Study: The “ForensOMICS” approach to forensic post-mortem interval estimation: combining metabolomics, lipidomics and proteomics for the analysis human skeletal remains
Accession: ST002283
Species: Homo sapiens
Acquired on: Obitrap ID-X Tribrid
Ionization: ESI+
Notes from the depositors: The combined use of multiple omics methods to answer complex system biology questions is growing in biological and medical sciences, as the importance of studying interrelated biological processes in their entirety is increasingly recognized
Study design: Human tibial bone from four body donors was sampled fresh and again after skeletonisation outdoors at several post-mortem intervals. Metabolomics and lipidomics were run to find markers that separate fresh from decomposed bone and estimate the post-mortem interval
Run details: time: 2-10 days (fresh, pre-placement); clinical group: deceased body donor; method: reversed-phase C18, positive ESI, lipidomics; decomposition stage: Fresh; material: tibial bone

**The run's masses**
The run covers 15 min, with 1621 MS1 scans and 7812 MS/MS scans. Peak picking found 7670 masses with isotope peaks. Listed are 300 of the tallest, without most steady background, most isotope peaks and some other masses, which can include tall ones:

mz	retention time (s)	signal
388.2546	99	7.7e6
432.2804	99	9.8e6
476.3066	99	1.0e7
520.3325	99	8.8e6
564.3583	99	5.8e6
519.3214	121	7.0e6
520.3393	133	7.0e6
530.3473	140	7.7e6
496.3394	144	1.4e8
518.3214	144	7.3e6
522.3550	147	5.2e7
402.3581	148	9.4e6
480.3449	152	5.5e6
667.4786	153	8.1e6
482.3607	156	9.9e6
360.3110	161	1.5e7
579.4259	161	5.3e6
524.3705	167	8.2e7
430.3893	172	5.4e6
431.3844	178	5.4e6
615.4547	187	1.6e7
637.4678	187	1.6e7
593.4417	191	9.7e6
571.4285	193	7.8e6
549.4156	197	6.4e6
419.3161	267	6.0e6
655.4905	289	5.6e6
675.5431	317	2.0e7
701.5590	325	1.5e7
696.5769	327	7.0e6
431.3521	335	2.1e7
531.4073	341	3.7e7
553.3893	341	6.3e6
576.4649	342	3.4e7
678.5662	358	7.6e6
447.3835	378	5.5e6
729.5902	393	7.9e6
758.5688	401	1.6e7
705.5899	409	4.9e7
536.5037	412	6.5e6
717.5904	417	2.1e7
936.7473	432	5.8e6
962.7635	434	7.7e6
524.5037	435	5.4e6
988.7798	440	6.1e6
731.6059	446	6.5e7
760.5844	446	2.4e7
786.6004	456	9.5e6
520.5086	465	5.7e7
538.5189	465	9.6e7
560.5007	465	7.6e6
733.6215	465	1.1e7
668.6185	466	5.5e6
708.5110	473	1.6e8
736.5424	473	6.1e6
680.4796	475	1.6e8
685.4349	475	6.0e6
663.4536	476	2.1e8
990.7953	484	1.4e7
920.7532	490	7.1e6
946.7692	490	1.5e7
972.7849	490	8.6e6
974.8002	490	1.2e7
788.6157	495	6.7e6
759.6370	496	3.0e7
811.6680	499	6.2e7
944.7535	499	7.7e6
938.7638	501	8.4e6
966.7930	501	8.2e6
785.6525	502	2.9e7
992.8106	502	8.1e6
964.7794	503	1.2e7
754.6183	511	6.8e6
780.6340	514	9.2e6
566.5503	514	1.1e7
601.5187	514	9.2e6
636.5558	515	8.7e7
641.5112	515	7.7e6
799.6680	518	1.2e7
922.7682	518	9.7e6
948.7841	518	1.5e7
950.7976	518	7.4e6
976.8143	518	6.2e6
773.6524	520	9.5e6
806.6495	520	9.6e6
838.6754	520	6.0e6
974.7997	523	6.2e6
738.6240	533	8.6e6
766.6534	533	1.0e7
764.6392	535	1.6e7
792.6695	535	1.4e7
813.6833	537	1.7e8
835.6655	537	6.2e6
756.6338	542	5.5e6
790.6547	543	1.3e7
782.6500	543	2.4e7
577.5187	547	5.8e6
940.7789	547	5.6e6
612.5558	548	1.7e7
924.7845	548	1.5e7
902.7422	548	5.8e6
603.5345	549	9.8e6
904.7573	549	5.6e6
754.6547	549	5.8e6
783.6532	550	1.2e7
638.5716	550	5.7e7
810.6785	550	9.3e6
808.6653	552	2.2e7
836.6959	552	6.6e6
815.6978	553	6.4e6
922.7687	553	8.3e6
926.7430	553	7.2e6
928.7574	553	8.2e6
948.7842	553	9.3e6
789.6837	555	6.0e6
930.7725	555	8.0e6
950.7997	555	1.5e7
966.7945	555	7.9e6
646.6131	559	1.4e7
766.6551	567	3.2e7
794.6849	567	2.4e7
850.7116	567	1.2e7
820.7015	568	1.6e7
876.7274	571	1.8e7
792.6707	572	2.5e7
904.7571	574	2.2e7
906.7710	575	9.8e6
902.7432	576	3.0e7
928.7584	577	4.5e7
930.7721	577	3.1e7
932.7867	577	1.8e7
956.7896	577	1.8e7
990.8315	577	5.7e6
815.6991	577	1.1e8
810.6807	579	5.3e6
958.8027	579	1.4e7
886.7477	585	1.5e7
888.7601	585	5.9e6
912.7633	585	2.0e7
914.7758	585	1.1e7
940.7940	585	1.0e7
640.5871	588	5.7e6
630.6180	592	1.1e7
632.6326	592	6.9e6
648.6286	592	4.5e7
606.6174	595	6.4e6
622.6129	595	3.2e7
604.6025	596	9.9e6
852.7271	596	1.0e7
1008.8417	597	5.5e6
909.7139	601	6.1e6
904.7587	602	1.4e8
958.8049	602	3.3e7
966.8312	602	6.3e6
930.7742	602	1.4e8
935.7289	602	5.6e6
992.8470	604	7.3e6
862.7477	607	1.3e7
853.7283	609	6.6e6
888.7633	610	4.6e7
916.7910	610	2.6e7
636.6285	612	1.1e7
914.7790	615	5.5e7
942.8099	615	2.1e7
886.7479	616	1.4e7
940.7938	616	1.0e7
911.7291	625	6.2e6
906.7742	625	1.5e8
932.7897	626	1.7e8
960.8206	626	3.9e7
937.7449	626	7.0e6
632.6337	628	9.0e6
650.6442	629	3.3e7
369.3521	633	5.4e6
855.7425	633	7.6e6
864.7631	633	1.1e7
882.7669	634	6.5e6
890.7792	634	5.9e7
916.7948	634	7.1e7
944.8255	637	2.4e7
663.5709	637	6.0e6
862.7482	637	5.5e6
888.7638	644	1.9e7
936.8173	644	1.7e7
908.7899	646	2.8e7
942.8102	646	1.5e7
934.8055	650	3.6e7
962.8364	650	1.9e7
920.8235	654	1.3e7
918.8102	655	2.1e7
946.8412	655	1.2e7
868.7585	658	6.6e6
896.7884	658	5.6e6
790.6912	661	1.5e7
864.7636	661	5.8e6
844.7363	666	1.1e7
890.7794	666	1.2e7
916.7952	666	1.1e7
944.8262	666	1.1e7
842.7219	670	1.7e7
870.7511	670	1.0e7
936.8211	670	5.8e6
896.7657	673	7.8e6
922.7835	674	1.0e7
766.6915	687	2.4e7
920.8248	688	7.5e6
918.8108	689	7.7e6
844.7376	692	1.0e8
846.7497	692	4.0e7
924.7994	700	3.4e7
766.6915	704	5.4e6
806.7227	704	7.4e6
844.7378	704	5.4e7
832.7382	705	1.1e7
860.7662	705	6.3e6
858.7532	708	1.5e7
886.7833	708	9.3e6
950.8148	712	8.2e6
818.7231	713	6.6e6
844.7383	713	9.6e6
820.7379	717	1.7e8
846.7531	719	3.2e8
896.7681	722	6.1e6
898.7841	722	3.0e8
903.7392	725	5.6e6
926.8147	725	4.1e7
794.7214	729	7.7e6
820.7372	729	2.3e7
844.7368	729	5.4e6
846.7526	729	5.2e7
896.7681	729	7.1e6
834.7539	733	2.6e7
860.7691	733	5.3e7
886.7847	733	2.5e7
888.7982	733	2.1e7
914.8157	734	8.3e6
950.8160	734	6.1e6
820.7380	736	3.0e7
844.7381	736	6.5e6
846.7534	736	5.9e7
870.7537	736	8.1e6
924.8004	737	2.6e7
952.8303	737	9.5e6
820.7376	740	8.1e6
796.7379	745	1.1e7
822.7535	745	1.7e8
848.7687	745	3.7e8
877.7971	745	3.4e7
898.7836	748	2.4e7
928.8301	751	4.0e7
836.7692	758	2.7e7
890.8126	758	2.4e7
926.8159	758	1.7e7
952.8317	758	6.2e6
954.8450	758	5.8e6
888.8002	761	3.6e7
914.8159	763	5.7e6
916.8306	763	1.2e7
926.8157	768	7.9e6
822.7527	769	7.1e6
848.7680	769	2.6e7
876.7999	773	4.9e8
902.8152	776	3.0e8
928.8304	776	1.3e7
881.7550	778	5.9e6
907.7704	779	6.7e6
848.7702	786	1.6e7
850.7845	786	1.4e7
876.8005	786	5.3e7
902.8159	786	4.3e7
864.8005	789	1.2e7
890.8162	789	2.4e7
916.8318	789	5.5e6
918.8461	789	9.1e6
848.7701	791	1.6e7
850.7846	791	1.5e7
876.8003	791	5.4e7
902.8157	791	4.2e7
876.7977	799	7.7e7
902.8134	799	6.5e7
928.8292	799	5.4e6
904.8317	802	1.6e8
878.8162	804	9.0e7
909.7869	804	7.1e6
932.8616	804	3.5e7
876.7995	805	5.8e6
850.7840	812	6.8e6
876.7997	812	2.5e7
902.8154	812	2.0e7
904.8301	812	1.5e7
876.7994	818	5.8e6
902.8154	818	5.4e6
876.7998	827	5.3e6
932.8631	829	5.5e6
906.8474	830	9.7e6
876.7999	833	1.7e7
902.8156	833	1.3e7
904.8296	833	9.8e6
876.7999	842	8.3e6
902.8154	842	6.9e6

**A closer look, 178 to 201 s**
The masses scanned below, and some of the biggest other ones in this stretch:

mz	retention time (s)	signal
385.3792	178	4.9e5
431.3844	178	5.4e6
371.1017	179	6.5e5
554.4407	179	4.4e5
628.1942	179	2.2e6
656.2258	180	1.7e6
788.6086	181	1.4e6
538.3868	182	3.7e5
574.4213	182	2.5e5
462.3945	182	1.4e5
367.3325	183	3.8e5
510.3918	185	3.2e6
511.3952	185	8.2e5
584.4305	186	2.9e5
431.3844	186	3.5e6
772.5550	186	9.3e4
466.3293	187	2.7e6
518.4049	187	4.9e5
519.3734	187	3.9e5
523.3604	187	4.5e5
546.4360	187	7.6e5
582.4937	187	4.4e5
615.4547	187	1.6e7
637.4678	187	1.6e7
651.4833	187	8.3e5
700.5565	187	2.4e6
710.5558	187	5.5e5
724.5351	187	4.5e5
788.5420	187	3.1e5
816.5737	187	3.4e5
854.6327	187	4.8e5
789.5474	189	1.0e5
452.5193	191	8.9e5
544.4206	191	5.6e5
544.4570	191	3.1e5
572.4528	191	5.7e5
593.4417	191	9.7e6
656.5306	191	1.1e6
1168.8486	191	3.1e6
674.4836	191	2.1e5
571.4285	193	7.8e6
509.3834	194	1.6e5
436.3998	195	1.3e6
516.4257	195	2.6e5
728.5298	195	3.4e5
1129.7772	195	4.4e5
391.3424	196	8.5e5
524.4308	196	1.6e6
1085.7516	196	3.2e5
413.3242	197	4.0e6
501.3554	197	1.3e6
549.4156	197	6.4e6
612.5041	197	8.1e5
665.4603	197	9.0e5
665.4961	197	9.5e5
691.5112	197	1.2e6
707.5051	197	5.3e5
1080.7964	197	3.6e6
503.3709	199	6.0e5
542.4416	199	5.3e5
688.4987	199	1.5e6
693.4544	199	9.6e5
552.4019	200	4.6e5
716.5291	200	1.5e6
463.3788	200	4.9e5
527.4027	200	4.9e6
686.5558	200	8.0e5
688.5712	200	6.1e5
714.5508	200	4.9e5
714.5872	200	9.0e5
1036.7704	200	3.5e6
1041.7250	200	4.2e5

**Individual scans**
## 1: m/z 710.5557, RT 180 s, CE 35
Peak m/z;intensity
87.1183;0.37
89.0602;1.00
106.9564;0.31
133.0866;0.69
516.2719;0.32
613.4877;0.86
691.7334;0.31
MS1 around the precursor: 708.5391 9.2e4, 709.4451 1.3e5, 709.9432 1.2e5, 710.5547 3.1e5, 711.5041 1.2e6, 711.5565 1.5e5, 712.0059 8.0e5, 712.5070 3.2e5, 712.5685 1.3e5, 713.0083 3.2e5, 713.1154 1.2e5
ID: Best ion formula, uncertain: C41H76NO8+.

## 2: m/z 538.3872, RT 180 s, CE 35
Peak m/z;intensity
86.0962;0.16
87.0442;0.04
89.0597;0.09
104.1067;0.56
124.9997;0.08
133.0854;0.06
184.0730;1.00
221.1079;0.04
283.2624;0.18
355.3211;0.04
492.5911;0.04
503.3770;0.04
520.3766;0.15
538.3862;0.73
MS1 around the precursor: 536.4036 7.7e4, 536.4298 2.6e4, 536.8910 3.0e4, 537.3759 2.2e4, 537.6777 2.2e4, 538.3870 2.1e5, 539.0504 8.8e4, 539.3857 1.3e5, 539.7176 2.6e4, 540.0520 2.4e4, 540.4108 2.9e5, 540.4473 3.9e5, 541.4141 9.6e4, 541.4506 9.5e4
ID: [M+H]+ of LPC 19:0, C27H56NO7P (rule-based lipid annotation).
Peak formulas, by exact mass: 86.0962 C5H12N+; 104.1067 C5H14NO+; 124.9997 C2H6O4P+; 184.0730 C5H15NO4P+; 283.2624 C18H35O2+; 520.3766 C27H55NO6P+; 538.3862 precursor

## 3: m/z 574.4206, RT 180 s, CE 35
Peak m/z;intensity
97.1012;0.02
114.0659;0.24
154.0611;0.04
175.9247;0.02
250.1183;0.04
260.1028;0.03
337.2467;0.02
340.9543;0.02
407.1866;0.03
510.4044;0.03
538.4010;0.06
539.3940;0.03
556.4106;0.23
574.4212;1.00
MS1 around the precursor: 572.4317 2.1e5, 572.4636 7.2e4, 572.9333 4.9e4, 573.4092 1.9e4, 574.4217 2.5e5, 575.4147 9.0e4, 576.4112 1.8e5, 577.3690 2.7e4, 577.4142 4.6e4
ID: Best ion formula, uncertain: C33H56N3O5+.
Peak formulas, by exact mass: 97.1012 C7H13+; 114.0659 C4H8N3O+; 154.0611 C6H8N3O2+; 250.1183 C12H16N3O3+; 260.1028 C13H14N3O3+; 337.2467 C19H33N2O3+; 510.4044 C32H52N3O2+; 538.4010 C33H52N3O3+; 556.4106 C33H54N3O4+; 574.4212 precursor

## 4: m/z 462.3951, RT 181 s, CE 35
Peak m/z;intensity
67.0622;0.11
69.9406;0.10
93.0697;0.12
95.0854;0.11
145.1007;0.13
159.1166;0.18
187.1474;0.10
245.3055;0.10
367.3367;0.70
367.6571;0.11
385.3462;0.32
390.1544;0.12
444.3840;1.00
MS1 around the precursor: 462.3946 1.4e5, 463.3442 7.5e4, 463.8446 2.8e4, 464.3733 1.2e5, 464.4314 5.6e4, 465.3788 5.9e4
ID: Ion C29H52NO3+, likely [M+H]+ of C29H51NO3; structure open. Class: Steroids and steroid derivatives.
Peak formulas, by exact mass: 93.0697 C7H9+; 95.0854 C7H11+; 145.1007 C11H13+; 159.1166 C12H15+; 187.1474 C14H19+; 385.3462 C27H45O+; 444.3840 C29H50NO2+
Ranked candidates for C29H51NO3 [M+H]+: 49% CC(=O)NC1CC2C3CCC(C(C)CCCC(C)C)C3(C)CCC2C2(C)CCC(O)CC12O; 5% CC(=O)OC1CCC2(C)C3CCC4(C)C(C(C)CCCC(C)C)CCC4C3CC(O)C2(N)C1; 3% CC(=O)OC1CCC2(C)C(C1)C(O)C(N)C1C3CCC(C(C)CCCC(C)C)C3(C)CCC12; 43% none of these

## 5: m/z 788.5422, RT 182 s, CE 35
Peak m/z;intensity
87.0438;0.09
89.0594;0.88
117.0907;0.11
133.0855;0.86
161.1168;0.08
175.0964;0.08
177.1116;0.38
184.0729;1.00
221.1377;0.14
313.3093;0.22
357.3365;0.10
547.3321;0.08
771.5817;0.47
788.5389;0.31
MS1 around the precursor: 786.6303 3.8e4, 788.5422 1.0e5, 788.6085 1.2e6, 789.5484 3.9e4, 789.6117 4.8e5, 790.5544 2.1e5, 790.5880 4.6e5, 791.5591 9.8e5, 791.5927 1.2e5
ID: Probably PS 36:2, C42H78NO10P, as [M+H]+. A better scan would help confirm this. The spectrum may be mixed.
Peak formulas, by exact mass: 87.0438 C4H7O2+; 117.0907 C6H13O2+; 161.1168 C8H17O3+; 175.0964 C8H15O4+; 184.0729 C5H15NO4P+; 313.3093 C20H41O2+; 357.3365 C22H45O3+; 788.5389 precursor

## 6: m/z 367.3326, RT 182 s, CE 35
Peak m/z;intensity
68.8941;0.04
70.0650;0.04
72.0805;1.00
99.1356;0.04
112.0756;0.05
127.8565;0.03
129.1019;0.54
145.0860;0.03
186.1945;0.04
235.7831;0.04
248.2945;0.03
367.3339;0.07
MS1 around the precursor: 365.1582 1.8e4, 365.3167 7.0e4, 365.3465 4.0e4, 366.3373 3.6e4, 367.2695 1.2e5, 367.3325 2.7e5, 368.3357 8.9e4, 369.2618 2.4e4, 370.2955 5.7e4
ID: Ion C22H43N2O2+, likely [M+H]+ of C22H42N2O2; structure open.
Peak formulas, by exact mass: 72.0805 C4H10N+; 112.0756 C6H10NO+; 129.1019 C6H13N2O+; 367.3339 precursor
Ranked candidates for C22H42N2O2 [M+H]+: 14% CCCCCCCCCCCCCCCC(=O)NCC(=O)N1CCCC1 (in silico); 86% none of these

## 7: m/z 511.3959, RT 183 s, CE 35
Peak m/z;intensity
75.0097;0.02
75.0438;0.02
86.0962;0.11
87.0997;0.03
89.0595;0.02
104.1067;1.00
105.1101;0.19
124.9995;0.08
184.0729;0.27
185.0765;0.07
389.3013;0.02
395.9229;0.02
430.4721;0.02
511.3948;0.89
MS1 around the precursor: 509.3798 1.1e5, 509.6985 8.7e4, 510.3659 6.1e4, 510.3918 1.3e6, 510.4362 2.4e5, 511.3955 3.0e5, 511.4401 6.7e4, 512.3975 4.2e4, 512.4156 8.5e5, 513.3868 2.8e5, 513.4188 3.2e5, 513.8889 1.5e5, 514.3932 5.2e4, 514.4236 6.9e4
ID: Tentatively the lipid LPC O-18:0 (C26H56NO6P, [M+H]+). What was isolated is the M+1 isotope of that ion.

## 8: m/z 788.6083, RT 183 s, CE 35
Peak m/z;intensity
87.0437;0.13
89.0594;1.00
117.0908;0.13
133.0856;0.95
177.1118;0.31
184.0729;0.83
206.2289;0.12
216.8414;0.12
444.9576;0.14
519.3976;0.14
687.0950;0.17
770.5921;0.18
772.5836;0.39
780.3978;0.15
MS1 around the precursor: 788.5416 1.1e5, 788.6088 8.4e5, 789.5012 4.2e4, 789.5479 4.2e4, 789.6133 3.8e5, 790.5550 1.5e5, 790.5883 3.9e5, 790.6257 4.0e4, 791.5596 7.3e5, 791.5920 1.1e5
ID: By mass alone: 133.0856 C6H13O3+, 117.0908 C6H13O2+, 89.0594 C4H9O2+, 87.0437 C4H7O2+. Formula: undetermined. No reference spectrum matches.

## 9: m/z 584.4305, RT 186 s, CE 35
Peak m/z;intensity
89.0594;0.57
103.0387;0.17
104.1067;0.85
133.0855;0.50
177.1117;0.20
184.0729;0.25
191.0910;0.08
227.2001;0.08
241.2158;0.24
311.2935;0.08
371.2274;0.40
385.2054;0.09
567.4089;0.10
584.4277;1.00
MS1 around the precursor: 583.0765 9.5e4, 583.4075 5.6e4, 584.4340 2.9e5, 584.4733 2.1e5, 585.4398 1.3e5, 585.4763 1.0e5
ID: By mass alone: 133.0855 C6H13O3+, 104.1067 C5H14NO+, 103.0387 C4H7O3+, 89.0594 C4H9O2+. Formula: undetermined. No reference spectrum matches.

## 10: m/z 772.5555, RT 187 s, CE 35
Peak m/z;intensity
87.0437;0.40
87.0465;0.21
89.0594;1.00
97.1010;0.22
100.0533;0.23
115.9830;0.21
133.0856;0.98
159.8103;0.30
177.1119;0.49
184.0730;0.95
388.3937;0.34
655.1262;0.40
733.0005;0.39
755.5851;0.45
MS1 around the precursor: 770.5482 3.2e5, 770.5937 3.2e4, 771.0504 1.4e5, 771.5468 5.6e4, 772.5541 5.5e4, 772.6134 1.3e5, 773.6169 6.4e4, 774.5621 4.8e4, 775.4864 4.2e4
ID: By mass alone: 133.0856 C6H13O3+, 97.1010 C7H13+, 89.0594 C4H9O2+, 87.0437 C4H7O2+. Formula: undetermined. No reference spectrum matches. The spectrum may be mixed.

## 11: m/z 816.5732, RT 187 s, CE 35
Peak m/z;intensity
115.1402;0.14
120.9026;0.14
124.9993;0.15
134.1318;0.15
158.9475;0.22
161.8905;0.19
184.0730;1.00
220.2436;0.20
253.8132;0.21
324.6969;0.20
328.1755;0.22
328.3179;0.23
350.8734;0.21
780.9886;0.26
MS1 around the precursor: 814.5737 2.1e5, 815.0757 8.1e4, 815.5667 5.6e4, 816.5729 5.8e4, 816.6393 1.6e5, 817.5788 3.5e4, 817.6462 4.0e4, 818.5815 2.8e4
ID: Probably PC 36:3;O2, C44H82NO10P, as [M+H]+. The spectrum may be mixed.

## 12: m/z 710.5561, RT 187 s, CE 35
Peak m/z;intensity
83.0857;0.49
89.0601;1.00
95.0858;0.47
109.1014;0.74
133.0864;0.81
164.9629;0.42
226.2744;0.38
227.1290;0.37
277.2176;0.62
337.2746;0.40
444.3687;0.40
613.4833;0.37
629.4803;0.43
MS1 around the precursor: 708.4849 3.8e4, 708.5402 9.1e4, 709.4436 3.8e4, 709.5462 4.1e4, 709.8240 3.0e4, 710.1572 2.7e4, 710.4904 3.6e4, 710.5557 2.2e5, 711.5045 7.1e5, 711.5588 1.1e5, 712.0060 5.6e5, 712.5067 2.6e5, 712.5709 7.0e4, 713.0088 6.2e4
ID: Best ion formula, uncertain: C41H76NO8+.
Peak formulas, by exact mass: 83.0857 C6H11+; 95.0858 C7H11+; 109.1014 C8H13+; 227.1290 C15H17NO+•; 337.2746 C24H35N+•; 444.3687 C25H50NO5+; 613.4833 C39H65O5+

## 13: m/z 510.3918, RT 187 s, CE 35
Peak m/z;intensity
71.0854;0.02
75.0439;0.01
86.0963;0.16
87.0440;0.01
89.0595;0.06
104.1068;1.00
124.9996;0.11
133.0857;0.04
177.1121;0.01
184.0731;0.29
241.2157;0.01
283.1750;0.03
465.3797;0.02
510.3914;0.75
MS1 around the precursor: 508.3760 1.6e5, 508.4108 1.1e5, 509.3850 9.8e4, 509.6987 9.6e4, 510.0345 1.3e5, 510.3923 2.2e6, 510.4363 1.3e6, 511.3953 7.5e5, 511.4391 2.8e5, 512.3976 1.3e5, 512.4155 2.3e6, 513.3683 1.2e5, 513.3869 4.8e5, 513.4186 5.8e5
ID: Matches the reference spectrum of LPC O-18:0: C26H56NO6P, ion [M+H]+. Compound class: ether lysophosphatidylcholine.
Peak formulas, by exact mass: 71.0854 C5H11+; 75.0439 C3H7O2+; 86.0963 C5H12N+; 104.1068 C5H14NO+; 124.9996 C2H6O4P+; 184.0731 C5H15NO4P+; 510.3914 precursor

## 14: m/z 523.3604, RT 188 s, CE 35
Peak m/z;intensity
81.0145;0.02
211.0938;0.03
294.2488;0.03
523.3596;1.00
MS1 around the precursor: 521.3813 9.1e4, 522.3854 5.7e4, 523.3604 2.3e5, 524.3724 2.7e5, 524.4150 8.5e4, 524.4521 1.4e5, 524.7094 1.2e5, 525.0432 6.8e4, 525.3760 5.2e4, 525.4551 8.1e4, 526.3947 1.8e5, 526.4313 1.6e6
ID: The ion is C28H52NaO7+. A better scan would help confirm this.

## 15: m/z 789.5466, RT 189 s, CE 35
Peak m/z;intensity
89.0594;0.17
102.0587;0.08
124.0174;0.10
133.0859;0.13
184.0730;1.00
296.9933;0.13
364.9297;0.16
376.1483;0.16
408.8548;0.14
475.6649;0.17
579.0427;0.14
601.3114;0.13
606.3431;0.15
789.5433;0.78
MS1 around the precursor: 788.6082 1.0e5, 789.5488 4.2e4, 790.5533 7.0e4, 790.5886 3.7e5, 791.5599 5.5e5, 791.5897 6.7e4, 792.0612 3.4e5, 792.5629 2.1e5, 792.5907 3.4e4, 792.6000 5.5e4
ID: Tentatively the lipid PS 36:2 (C42H78NO10P, [M+H]+). What was isolated is the M+1 isotope of that ion.

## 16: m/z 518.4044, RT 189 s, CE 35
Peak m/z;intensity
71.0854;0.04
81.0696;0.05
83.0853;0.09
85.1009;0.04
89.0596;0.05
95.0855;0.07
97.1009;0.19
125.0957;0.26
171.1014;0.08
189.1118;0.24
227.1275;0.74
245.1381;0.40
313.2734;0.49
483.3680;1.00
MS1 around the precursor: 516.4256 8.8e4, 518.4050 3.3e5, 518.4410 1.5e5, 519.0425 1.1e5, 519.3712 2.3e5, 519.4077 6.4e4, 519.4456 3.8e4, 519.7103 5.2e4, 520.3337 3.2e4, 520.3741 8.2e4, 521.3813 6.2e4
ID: Best ion formula, uncertain: C28H56NO7+.
Peak formulas, by exact mass: 71.0854 C5H11+; 81.0696 C6H9+; 83.0853 C6H11+; 95.0855 C7H11+; 97.1009 C7H13+; 125.0957 C8H13O+; 171.1014 C9H15O3+; 189.1118 C9H17O4+; 227.1275 C12H19O4+; 245.1381 C12H21O5+; 313.2734 C19H37O3+; 483.3680 C28H51O6+

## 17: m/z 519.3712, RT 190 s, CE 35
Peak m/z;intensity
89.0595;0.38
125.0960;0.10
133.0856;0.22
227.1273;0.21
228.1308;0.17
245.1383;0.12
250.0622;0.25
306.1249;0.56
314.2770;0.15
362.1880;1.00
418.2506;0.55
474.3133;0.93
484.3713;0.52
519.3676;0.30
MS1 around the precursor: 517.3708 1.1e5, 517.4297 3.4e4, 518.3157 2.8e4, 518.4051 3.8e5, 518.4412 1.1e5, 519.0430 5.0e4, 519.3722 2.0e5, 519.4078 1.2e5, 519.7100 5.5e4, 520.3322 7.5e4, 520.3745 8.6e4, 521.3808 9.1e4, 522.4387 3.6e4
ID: Neutral losses: C2H7N to 474.3133. By mass alone: 133.0856 C6H13O3+, 125.0960 C8H13O+, 89.0595 C4H9O2+. Formula: undetermined. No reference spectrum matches. The spectrum may be mixed.

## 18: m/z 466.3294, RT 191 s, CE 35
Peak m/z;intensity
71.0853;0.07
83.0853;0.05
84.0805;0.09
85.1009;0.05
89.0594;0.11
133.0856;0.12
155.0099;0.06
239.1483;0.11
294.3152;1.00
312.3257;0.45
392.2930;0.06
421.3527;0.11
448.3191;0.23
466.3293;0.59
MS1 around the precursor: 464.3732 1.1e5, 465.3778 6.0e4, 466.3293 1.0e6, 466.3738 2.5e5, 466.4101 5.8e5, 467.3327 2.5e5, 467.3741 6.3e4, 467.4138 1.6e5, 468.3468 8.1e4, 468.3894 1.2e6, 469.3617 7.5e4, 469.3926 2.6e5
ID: Ion C23H49NO6P+, likely [M+H]+ of C23H48NO6P; structure open. Class: Glycerophospholipids.
Peak formulas, by exact mass: 71.0853 C5H11+; 83.0853 C6H11+; 84.0805 C5H10N+; 85.1009 C6H13+; 155.0099 C3H8O5P+; 294.3152 C20H40N+; 312.3257 C20H42NO+; 448.3191 C23H47NO5P+; 466.3293 precursor

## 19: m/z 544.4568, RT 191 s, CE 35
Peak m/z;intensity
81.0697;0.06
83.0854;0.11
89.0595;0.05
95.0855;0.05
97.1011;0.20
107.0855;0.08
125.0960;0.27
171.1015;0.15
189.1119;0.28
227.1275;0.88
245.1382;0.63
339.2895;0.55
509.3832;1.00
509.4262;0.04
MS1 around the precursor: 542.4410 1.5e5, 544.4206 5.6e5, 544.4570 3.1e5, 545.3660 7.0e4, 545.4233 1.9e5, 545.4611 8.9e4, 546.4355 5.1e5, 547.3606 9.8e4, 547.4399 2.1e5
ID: By mass alone: 171.1015 C9H15O3+, 125.0960 C8H13O+, 107.0855 C8H11+, 97.1011 C7H13+, 83.0854 C6H11+, 81.0697 C6H9+. Formula: undetermined. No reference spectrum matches. The spectrum may be mixed.

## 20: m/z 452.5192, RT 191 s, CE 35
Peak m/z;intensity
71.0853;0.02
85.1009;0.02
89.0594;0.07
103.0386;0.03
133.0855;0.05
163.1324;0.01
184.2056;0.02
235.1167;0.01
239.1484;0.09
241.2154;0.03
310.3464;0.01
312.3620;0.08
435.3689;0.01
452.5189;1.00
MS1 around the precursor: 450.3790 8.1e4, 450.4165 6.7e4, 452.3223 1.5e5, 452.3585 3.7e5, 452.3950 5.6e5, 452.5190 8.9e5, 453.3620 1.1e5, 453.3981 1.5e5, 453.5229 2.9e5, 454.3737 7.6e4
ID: Best ion formula, uncertain: C31H66N+. The spectrum may be mixed.

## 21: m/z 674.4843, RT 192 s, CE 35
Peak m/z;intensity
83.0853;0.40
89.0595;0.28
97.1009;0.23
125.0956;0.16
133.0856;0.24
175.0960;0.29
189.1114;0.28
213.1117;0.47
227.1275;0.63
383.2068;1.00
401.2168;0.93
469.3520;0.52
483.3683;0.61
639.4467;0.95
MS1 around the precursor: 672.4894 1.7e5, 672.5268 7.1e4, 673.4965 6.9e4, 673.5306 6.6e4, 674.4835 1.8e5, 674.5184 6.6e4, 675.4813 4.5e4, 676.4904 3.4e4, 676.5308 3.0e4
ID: The ion is C36H68NO10+. Class: Glycerolipids.
Peak formulas, by exact mass: 83.0853 C6H11+; 97.1009 C7H13+; 125.0956 C8H13O+; 175.0960 C8H15O4+; 189.1114 C9H17O4+; 213.1117 C11H17O4+; 227.1275 C12H19O4+; 401.2168 C20H33O8+; 469.3520 C27H49O6+; 483.3683 C28H51O6+; 639.4467 C36H63O9+

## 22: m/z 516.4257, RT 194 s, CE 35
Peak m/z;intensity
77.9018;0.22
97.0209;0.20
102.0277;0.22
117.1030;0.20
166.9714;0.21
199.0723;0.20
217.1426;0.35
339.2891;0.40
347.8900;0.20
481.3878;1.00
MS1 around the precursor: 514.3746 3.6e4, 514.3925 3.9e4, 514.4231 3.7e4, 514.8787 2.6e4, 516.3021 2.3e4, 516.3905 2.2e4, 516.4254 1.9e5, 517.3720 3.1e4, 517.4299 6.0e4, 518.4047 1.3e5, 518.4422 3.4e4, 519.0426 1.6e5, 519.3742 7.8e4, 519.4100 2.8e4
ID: Best ion formula, uncertain: C29H58NO6+.
Peak formulas, by exact mass: 217.1426 C11H21O4+; 339.2891 C21H39O3+; 481.3878 C29H53O5+

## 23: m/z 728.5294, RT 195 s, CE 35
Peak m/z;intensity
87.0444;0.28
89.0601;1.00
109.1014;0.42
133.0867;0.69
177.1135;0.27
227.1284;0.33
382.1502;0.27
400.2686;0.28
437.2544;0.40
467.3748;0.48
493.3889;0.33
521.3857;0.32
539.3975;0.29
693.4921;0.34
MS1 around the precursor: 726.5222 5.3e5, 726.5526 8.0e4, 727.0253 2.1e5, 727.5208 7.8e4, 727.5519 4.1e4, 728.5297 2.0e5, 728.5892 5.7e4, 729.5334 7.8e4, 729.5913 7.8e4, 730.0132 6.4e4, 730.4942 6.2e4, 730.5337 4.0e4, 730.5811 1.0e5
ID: Neutral losses: H2O + NH3 to 693.4921. By mass alone: 109.1014 C8H13+, 89.0601 C4H9O2+, 87.0444 C4H7O2+. Formula: undetermined. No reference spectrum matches.

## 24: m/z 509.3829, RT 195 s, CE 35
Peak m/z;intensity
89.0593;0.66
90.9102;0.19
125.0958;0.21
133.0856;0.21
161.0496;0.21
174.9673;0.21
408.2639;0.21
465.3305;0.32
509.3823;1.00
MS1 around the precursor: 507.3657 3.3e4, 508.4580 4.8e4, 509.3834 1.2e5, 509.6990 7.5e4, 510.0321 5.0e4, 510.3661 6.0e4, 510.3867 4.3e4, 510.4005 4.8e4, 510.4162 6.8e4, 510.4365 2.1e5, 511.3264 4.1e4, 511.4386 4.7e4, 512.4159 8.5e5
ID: Best ion formula, uncertain: C30H53O6+. The spectrum may be mixed.

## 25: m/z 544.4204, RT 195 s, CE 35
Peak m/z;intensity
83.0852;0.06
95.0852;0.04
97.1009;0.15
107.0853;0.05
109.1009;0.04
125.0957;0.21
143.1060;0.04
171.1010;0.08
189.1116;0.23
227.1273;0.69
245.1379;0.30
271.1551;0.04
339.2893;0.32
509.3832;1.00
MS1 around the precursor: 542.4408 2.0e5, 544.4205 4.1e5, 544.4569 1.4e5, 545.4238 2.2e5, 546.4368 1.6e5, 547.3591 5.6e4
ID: The ion is C30H58NO7+. Class: Glycerolipids.
Peak formulas, by exact mass: 83.0852 C6H11+; 95.0852 C7H11+; 97.1009 C7H13+; 107.0853 C8H11+; 109.1009 C8H13+; 125.0957 C8H13O+; 171.1010 C9H15O3+; 189.1116 C9H17O4+; 227.1273 C12H19O4+; 245.1379 C12H21O5+; 339.2893 C21H39O3+; 509.3832 C30H53O6+

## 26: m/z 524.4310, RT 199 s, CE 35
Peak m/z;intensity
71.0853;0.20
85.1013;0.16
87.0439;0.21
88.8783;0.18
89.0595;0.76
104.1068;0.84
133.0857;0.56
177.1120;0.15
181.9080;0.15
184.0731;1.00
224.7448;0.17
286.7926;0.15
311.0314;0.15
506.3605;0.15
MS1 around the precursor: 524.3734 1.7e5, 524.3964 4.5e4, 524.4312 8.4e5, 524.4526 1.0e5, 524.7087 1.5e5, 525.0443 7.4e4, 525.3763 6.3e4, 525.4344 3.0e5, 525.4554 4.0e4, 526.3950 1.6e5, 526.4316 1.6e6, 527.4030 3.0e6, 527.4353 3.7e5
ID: By mass alone: 133.0857 C6H13O3+, 104.1068 C5H14NO+, 89.0595 C4H9O2+, 87.0439 C4H7O2+, 85.1013 C6H13+, 71.0853 C5H11+. Formula: undetermined. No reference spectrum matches.

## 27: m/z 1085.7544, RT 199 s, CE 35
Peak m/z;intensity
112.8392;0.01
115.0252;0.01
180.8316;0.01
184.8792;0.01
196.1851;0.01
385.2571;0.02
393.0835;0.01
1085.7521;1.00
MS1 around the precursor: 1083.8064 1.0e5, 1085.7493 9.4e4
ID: Best ion formula, uncertain: C54H110NaO19+. This ion alone may not settle the call.

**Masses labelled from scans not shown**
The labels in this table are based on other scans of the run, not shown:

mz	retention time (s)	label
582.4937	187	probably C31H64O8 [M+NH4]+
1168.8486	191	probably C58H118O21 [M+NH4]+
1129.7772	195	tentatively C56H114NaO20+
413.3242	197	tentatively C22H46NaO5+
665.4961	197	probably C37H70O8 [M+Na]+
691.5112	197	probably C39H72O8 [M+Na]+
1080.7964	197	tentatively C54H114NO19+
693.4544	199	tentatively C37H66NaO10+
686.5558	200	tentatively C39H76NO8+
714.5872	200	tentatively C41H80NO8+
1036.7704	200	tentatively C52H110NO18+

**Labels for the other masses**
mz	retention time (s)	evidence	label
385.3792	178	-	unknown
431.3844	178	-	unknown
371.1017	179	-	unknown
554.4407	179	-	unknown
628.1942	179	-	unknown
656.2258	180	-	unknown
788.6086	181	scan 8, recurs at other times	unknown (perhaps background, or a peak's tail)
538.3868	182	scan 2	LPC 19:0, C27H56NO7P [M+H]+
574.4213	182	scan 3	tentatively C33H56N3O5+
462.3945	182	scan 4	probably C29H51NO3 [M+H]+
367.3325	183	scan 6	probably C22H42N2O2 [M+H]+
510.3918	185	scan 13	putatively LPC O-18:0, C26H56NO6P [M+H]+
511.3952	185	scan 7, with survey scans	probably an isotope peak of 510.3918
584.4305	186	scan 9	unknown
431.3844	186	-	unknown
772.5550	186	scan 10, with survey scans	probably an isotope peak of 771.5462
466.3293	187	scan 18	probably C23H48NO6P [M+H]+
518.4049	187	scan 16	tentatively C28H56NO7+
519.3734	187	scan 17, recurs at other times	unknown (perhaps background, or a peak's tail)
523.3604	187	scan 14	probably C28H52NaO7+
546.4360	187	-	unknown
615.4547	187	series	likely a PEG-type polymer or detergent, in a series with steps of C2H4O
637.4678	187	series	likely a PEG-type polymer or detergent, in a series with steps of C2H4O
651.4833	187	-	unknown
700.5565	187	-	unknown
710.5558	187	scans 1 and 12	tentatively C41H76NO8+
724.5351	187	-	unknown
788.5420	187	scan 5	likely PS 36:2, C42H78NO10P [M+H]+ (the spectrum may be mixed)
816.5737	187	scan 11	likely PC 36:3;O2, C44H82NO10P [M+H]+ (the spectrum may be mixed)
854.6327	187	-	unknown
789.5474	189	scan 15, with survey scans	probably an isotope peak of 788.5420
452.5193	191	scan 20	tentatively C31H66N+ (the spectrum may be mixed)
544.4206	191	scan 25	C30H58NO7+
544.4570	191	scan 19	unknown
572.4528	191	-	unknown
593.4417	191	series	likely a PEG-type polymer or detergent, in a series with steps of C2H4O
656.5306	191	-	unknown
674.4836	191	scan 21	C36H68NO10+
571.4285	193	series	likely a PEG-type polymer or detergent, in a series with steps of C2H4O
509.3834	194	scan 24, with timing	C30H53O6+, probably an in-source fragment of the molecule that gives 544.4206 (C30H58NO7+)
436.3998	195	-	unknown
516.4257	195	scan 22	tentatively C29H58NO6+
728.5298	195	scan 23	unknown
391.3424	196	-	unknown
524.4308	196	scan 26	unknown
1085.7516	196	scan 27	tentatively C54H110NaO19+
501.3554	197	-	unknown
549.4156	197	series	likely a PEG-type polymer or detergent, in a series with steps of C2H4O
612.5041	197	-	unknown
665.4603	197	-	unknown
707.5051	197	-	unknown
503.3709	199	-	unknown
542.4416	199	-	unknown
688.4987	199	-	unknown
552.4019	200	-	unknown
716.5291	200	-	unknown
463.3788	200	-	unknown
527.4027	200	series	likely a PEG-type polymer or detergent, in a series with steps of C2H4O
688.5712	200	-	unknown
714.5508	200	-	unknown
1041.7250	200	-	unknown